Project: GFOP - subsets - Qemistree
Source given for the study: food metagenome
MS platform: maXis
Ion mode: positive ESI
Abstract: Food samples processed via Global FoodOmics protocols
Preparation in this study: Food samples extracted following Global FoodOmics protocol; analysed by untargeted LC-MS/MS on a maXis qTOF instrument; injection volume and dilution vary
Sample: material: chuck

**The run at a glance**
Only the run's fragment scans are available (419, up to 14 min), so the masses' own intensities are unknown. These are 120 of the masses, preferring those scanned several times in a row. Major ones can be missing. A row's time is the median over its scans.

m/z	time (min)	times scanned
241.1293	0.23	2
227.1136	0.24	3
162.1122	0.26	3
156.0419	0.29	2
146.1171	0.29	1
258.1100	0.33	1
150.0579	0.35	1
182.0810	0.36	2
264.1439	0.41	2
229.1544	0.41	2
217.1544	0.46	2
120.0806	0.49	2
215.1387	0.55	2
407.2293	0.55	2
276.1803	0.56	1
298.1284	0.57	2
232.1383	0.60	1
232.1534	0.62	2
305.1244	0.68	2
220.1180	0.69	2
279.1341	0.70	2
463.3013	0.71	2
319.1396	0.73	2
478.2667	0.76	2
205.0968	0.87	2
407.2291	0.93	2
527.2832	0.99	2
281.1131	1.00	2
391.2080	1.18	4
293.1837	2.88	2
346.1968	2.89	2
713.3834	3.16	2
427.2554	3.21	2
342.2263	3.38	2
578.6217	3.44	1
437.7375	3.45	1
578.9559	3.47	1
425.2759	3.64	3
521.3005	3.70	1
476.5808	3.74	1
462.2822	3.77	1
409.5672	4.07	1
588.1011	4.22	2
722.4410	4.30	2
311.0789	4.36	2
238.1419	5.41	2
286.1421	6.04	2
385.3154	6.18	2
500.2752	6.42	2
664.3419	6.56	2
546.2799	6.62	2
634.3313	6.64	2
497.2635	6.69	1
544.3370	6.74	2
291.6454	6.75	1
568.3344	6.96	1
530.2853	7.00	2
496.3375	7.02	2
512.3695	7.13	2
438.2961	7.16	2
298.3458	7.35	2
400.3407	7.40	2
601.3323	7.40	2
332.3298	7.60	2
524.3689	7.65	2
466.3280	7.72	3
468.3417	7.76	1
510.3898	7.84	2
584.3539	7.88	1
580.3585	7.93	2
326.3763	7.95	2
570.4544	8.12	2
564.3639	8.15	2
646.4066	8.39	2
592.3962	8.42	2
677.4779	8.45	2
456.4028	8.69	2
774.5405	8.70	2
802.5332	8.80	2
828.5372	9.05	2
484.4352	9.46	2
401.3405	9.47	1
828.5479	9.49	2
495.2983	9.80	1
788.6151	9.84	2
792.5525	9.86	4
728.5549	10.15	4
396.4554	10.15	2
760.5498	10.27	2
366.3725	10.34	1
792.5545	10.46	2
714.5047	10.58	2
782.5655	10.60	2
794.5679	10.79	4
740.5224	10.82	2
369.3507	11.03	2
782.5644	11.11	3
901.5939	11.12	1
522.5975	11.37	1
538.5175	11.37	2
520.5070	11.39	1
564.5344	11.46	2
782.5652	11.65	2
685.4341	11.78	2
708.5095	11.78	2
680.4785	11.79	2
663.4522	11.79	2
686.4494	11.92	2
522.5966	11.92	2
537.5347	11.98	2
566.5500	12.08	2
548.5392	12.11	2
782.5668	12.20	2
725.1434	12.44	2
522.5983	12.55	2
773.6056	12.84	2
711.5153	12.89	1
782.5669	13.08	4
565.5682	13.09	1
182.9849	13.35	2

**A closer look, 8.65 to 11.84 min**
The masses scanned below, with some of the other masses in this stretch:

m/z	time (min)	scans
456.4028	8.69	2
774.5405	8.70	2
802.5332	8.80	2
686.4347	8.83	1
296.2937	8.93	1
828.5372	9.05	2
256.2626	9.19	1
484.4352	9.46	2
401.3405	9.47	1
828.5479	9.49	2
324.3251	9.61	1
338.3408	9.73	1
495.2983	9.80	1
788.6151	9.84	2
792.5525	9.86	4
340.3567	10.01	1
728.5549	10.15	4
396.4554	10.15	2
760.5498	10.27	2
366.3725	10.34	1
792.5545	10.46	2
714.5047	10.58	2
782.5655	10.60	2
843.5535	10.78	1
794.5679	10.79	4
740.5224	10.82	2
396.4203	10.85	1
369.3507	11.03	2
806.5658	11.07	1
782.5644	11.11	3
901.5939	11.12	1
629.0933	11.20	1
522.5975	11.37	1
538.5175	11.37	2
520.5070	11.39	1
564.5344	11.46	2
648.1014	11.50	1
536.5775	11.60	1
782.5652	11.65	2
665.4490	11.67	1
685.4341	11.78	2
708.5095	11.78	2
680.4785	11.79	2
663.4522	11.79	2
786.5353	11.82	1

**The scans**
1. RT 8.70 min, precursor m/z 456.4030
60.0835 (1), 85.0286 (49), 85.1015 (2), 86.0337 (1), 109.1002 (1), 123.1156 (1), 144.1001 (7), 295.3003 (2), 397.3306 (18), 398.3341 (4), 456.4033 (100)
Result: Level 3: CAR 20:0 | C27H53NO4 | [M+H]+. Branching and the place of the chain on the backbone are not determined.
Peaks: 85.0286 C4H5O2+; 144.1001 C7H14NO2+; 295.3003 C20H39O+; 397.3306 C24H45O4+ (loss of C3H9N); 456.4033 C27H54NO4+ (precursor)

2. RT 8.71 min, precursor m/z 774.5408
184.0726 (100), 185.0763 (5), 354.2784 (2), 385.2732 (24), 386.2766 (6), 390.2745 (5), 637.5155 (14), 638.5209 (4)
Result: Ion formula C45H77NO7P+; adduct and structure open. Class: Glycerophospholipids.

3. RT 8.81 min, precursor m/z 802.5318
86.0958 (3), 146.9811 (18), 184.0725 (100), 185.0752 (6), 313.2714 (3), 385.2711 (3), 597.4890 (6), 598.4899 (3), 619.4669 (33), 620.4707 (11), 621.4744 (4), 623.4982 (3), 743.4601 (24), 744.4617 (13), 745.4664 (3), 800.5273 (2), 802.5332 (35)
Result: Ion formula C44H78NNaO8P+; adduct and structure open.
Peaks: 146.9811 C2H5NaO4P+; 743.4601 C41H69NaO8P+ (loss of C3H9N); 744.4617 C40H68NNaO8P+ (loss of C4H10)

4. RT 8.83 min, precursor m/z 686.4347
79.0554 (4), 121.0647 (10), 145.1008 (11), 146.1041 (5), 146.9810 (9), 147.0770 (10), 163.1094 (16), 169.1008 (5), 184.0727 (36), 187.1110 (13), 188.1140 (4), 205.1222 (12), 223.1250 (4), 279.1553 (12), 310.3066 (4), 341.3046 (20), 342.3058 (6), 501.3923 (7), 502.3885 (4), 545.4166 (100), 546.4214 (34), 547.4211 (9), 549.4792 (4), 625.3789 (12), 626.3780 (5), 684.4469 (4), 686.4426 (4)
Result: Mass differences fit C2H8NO4P to 545.4166. By mass alone: 169.1008 C13H13+, 145.1008 C11H13+. Formula: undetermined. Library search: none.

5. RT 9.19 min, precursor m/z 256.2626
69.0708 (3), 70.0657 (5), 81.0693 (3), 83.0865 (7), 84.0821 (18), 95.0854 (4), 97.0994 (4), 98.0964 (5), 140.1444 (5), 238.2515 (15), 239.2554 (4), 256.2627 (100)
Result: Ion C16H34NO+, likely [M+H]+ of C16H33NO; structure open.
Peaks: 69.0708 C5H9+; 70.0657 C4H8N+; 81.0693 C6H9+; 83.0865 C6H11+; 95.0854 C7H11+; 98.0964 C6H12N+; 140.1444 C9H18N+; 238.2515 C16H32N+ (loss of H2O); 256.2627 C16H34NO+ (precursor)

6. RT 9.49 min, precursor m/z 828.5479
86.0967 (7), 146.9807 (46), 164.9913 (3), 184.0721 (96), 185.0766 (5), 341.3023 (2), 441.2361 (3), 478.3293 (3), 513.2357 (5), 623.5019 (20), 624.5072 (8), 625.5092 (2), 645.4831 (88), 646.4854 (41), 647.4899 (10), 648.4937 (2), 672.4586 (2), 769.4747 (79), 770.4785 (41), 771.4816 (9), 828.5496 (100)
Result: Best ion formula, uncertain: C46H80NNaO8P+.
Peaks: 86.0967 C5H12N+; 146.9807 C2H5NaO4P+; 513.2357 C27H39NaO6P+; 769.4747 C43H71NaO8P+ (loss of C3H9N); 828.5496 C46H80NNaO8P+ (precursor)

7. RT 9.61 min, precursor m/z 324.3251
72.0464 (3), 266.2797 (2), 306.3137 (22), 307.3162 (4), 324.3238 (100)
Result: Ion formula C21H42NO+; adduct and structure open. A better scan would help confirm this.
Peaks: 306.3137 C21H40N+ (loss of H2O); 324.3238 C21H42NO+ (precursor)

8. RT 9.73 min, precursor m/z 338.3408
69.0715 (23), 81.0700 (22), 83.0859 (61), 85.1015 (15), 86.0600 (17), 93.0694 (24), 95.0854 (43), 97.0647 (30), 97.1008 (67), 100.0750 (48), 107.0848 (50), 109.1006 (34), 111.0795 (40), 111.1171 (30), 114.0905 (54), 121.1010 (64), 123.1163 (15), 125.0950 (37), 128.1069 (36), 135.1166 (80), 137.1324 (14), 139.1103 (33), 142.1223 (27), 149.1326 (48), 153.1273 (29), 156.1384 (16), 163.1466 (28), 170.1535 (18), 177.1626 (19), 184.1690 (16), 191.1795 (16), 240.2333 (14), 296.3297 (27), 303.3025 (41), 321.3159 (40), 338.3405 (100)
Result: Ion C22H44NO+, likely [M+H]+ of C22H43NO; structure open.
Peaks: 81.0700 C6H9+; 83.0859 C6H11+; 85.1015 C6H13+; 86.0600 C4H8NO+; 93.0694 C7H9+; 95.0854 C7H11+; 97.0647 C6H9O+; 97.1008 C7H13+; 100.0750 C5H10NO+; 107.0848 C8H11+; 109.1006 C8H13+; 111.0795 C7H11O+; 111.1171 C8H15+; 114.0905 C6H12NO+; 121.1010 C9H13+; 123.1163 C9H15+; 125.0950 C8H13O+; 128.1069 C7H14NO+; 135.1166 C10H15+; 137.1324 C10H17+; 139.1103 C9H15O+; 142.1223 C8H16NO+; 149.1326 C11H17+; 153.1273 C10H17O+; 156.1384 C9H18NO+; 163.1466 C12H19+; 170.1535 C10H20NO+; 177.1626 C13H21+; 184.1690 C11H22NO+; 240.2333 C15H30NO+ (loss of C7H14); 296.3297 C20H42N+ (loss of C2H2O); 303.3025 C22H39+ (loss of H2O + NH3); 321.3159 C22H41O+ (loss of NH3); 338.3405 C22H44NO+ (precursor)

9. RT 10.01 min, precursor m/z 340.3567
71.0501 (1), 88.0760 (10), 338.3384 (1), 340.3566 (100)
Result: Ion formula C22H46NO+; adduct and structure open. A better scan would help confirm this.
Peaks: 71.0501 C4H7O+; 88.0760 C4H10NO+; 340.3566 C22H46NO+ (precursor)
Chance of each structure for C22H45NO [M+H]+: Docosanamide, CCCCCCCCCCCCCCCCCCCCCC(N)=O (0.10); 4-octadecylmorpholine, CCCCCCCCCCCCCCCCCCN1CCOCC1 (0.03); none of these (0.87)

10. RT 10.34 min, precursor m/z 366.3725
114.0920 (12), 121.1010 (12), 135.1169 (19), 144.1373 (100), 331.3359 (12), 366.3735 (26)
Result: Probably FA 24:1 amide, C24H47NO, as [M+H]+. A better scan would help confirm this.
Peaks: 114.0920 C6H12NO+; 121.1010 C9H13+; 135.1169 C10H15+; 144.1373 C8H18NO+; 331.3359 C24H43+ (loss of H2O + NH3); 366.3735 C24H48NO+ (precursor)

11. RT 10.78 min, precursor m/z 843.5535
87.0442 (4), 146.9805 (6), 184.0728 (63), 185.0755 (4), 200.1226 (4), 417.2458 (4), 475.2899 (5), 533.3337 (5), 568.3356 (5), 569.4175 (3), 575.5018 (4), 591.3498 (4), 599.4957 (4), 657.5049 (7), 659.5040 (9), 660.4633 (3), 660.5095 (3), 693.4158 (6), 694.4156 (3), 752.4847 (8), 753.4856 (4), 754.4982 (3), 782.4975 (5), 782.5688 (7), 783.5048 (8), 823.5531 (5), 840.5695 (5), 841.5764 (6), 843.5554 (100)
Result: Mass differences fit C3H9NO2 to 752.4847. By mass alone: 87.0442 C4H7O2+. Formula: undetermined. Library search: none.

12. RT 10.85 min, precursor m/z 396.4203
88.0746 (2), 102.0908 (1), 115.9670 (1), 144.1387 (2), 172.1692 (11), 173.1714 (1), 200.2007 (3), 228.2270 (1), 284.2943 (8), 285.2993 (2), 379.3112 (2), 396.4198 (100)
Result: Tentatively N-octyloctadecanamide, CCCCCCCCCCCCCCCCCC(=O)NCCCCCCCC or a related isomer (C26H53NO, [M+H]+).
Peaks: 88.0746 C4H10NO+; 102.0908 C5H12NO+; 144.1387 C8H18NO+; 172.1692 C10H22NO+; 200.2007 C12H26NO+; 284.2943 C18H38NO+; 396.4198 C26H54NO+ (precursor)
Chance of each structure for C26H53NO [M+H]+: N-octyloctadecanamide, CCCCCCCCCCCCCCCCCC(=O)NCCCCCCCC (0.13); N-hexadecyldecanamide, CCCCCCCCCCCCCCCCNC(=O)CCCCCCCCC (0.12); 16-methyl-N-octylheptadecanamide, CCCCCCCCNC(=O)CCCCCCCCCCCCCCC(C)C (0.07); N,N-dioctyldecanamide, CCCCCCCCCC(=O)N(CCCCCCCC)CCCCCCCC (0.04); none of these (0.64)

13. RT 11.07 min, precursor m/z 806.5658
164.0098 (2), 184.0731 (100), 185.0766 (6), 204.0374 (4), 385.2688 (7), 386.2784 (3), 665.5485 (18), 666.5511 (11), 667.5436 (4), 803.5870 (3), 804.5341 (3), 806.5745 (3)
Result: Best ion formula, uncertain: C46H81NO8P+.
Peaks: 385.2688 C18H42O6P+; 665.5485 C44H73O4+; 666.5511 C40H77NO4P+; 806.5745 C46H81NO8P+ (precursor)

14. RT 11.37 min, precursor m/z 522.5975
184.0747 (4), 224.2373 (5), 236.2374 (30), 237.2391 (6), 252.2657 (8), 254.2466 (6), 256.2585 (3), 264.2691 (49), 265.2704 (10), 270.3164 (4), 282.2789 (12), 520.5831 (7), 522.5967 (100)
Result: Best ion formula, uncertain: C36H76N+.

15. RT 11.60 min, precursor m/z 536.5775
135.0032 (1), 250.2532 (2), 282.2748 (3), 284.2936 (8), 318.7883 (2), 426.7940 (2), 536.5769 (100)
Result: Best ion formula, uncertain: C36H74NO+.
Peaks: 250.2532 C17H32N+; 284.2936 C18H38NO+; 536.5769 C36H74NO+ (precursor)
Chance of each structure for C36H73NO [M+H]+: N-octadecyloctadecanamide, CCCCCCCCCCCCCCCCCCNC(=O)CCCCCCCCCCCCCCCCC (0.46); none of these (0.54)

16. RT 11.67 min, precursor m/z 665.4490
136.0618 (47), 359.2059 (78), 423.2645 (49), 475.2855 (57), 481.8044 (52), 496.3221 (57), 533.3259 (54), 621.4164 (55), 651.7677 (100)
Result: Best ion formula, uncertain: C42H64O4P+. What was isolated is the M+2 isotope of that ion.

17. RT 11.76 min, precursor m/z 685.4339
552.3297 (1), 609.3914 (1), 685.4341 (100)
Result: Best ion formula, uncertain: C42H63NaO4P+. Another ion of the same compound would help confirm this.

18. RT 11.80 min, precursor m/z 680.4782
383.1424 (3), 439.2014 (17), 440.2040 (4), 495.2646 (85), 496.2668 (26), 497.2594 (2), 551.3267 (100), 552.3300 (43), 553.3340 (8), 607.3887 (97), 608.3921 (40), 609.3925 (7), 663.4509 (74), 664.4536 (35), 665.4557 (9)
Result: Likely Tris(2,4-di-tert-butylphenyl)phosphate, CC(C)(C)c1ccc(OP(=O)(Oc2ccc(C(C)(C)C)cc2C(C)(C)C)Oc2ccc(C(C)(C)C)cc2C(C)(C)C)c(C(C)(C)C)c1 (C42H63O4P, [M+NH4]+).
Peaks: 439.2014 C26H32O4P+; 495.2646 C30H40O4P+; 551.3267 C34H48O4P+; 607.3887 C38H56O4P+ (loss of C4H11N); 663.4509 C42H64O4P+ (loss of NH3)
Chance of each structure for C42H63O4P [M+NH4]+: Tris(2,4-di-tert-butylphenyl)phosphate, CC(C)(C)c1ccc(OP(=O)(Oc2ccc(C(C)(C)C)cc2C(C)(C)C)Oc2ccc(C(C)(C)C)cc2C(C)(C)C)c(C(C)(C)C)c1 (0.80); none of these (0.20)

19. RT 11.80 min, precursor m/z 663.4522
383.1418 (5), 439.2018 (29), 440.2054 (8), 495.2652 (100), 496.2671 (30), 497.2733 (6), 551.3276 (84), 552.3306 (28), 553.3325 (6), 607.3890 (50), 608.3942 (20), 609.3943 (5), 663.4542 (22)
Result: Elutes with scan 18, and the two masses fit one molecule, C42H63O4P, as [M+NH4]+ there and [M+H]+ here. Tris(2,4-di-tert-butylphenyl)phosphate, C42H63O4P, [M+H]+, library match (level 2). SMILES CC(C)(C)c1ccc(OP(=O)(Oc2ccc(C(C)(C)C)cc2C(C)(C)C)Oc2ccc(C(C)(C)C)cc2C(C)(C)C)c(C(C)(C)C)c1.
Peaks: 383.1418 C22H24O4P+; 439.2018 C26H32O4P+; 495.2652 C30H40O4P+; 551.3276 C34H48O4P+; 607.3890 C38H56O4P+ (loss of C4H8); 663.4542 C42H64O4P+ (precursor)

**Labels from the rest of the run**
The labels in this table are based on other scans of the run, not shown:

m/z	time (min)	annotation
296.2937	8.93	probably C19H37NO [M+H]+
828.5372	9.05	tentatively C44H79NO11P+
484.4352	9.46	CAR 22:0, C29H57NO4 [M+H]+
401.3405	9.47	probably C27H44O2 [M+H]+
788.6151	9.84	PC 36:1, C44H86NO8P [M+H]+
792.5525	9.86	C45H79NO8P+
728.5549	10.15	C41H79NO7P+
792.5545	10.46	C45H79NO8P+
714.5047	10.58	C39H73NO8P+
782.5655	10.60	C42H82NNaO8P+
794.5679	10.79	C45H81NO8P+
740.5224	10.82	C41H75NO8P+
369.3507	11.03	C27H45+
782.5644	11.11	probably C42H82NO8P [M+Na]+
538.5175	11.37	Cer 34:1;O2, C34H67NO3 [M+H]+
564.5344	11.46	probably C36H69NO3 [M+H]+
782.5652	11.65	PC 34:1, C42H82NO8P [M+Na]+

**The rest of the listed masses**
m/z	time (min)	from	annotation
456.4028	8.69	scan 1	CAR 20:0, C27H53NO4 [M+H]+
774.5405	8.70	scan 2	C45H77NO7P+
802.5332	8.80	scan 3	C44H78NNaO8P+
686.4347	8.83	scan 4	unassigned
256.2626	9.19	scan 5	probably C16H33NO [M+H]+
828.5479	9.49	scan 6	tentatively C46H80NNaO8P+
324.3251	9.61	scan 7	probably C21H42NO+
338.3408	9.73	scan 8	probably C22H43NO [M+H]+
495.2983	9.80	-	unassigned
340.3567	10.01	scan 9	probably C22H46NO+
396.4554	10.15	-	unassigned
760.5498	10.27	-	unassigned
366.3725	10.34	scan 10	likely FA 24:1 amide, C24H47NO [M+H]+, usually a lab contaminant
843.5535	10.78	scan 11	unassigned
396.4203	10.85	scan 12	tentatively N-octyloctadecanamide or an isomer, C26H53NO [M+H]+, usually a lab contaminant
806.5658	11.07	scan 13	tentatively C46H81NO8P+
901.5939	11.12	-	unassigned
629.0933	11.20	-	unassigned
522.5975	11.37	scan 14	tentatively C36H76N+
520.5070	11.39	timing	probably [M+H-H2O]+ of the molecule that gives 538.5175 (Cer 34:1;O2)
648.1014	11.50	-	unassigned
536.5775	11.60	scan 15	tentatively C36H74NO+
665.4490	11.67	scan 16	perhaps an isotope peak of C42H64O4P+
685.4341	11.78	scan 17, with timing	probably [M+Na]+ of the molecule that gives 663.4522 (putatively Tris(2,4-di-tert-butylphenyl)phosphate), usually a lab contaminant
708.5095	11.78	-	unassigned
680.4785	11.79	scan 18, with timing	probably [M+NH4]+ of the molecule that gives 663.4522 (putatively Tris(2,4-di-tert-butylphenyl)phosphate), usually a lab contaminant
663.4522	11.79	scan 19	putatively Tris(2,4-di-tert-butylphenyl)phosphate, C42H63O4P [M+H]+, usually a lab contaminant
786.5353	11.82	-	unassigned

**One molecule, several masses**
- At 11.37 min, 2 masses probably come from one molecule, Cer 34:1;O2 (C34H67NO3): 538.5175 [M+H]+ and 520.5070 [M+H-H2O]+.
- At 11.79 min, 3 masses probably come from one molecule, putatively Tris(2,4-di-tert-butylphenyl)phosphate (C42H63O4P), usually a lab contaminant: 663.4522 [M+H]+, 685.4341 [M+Na]+ and 680.4785 [M+NH4]+.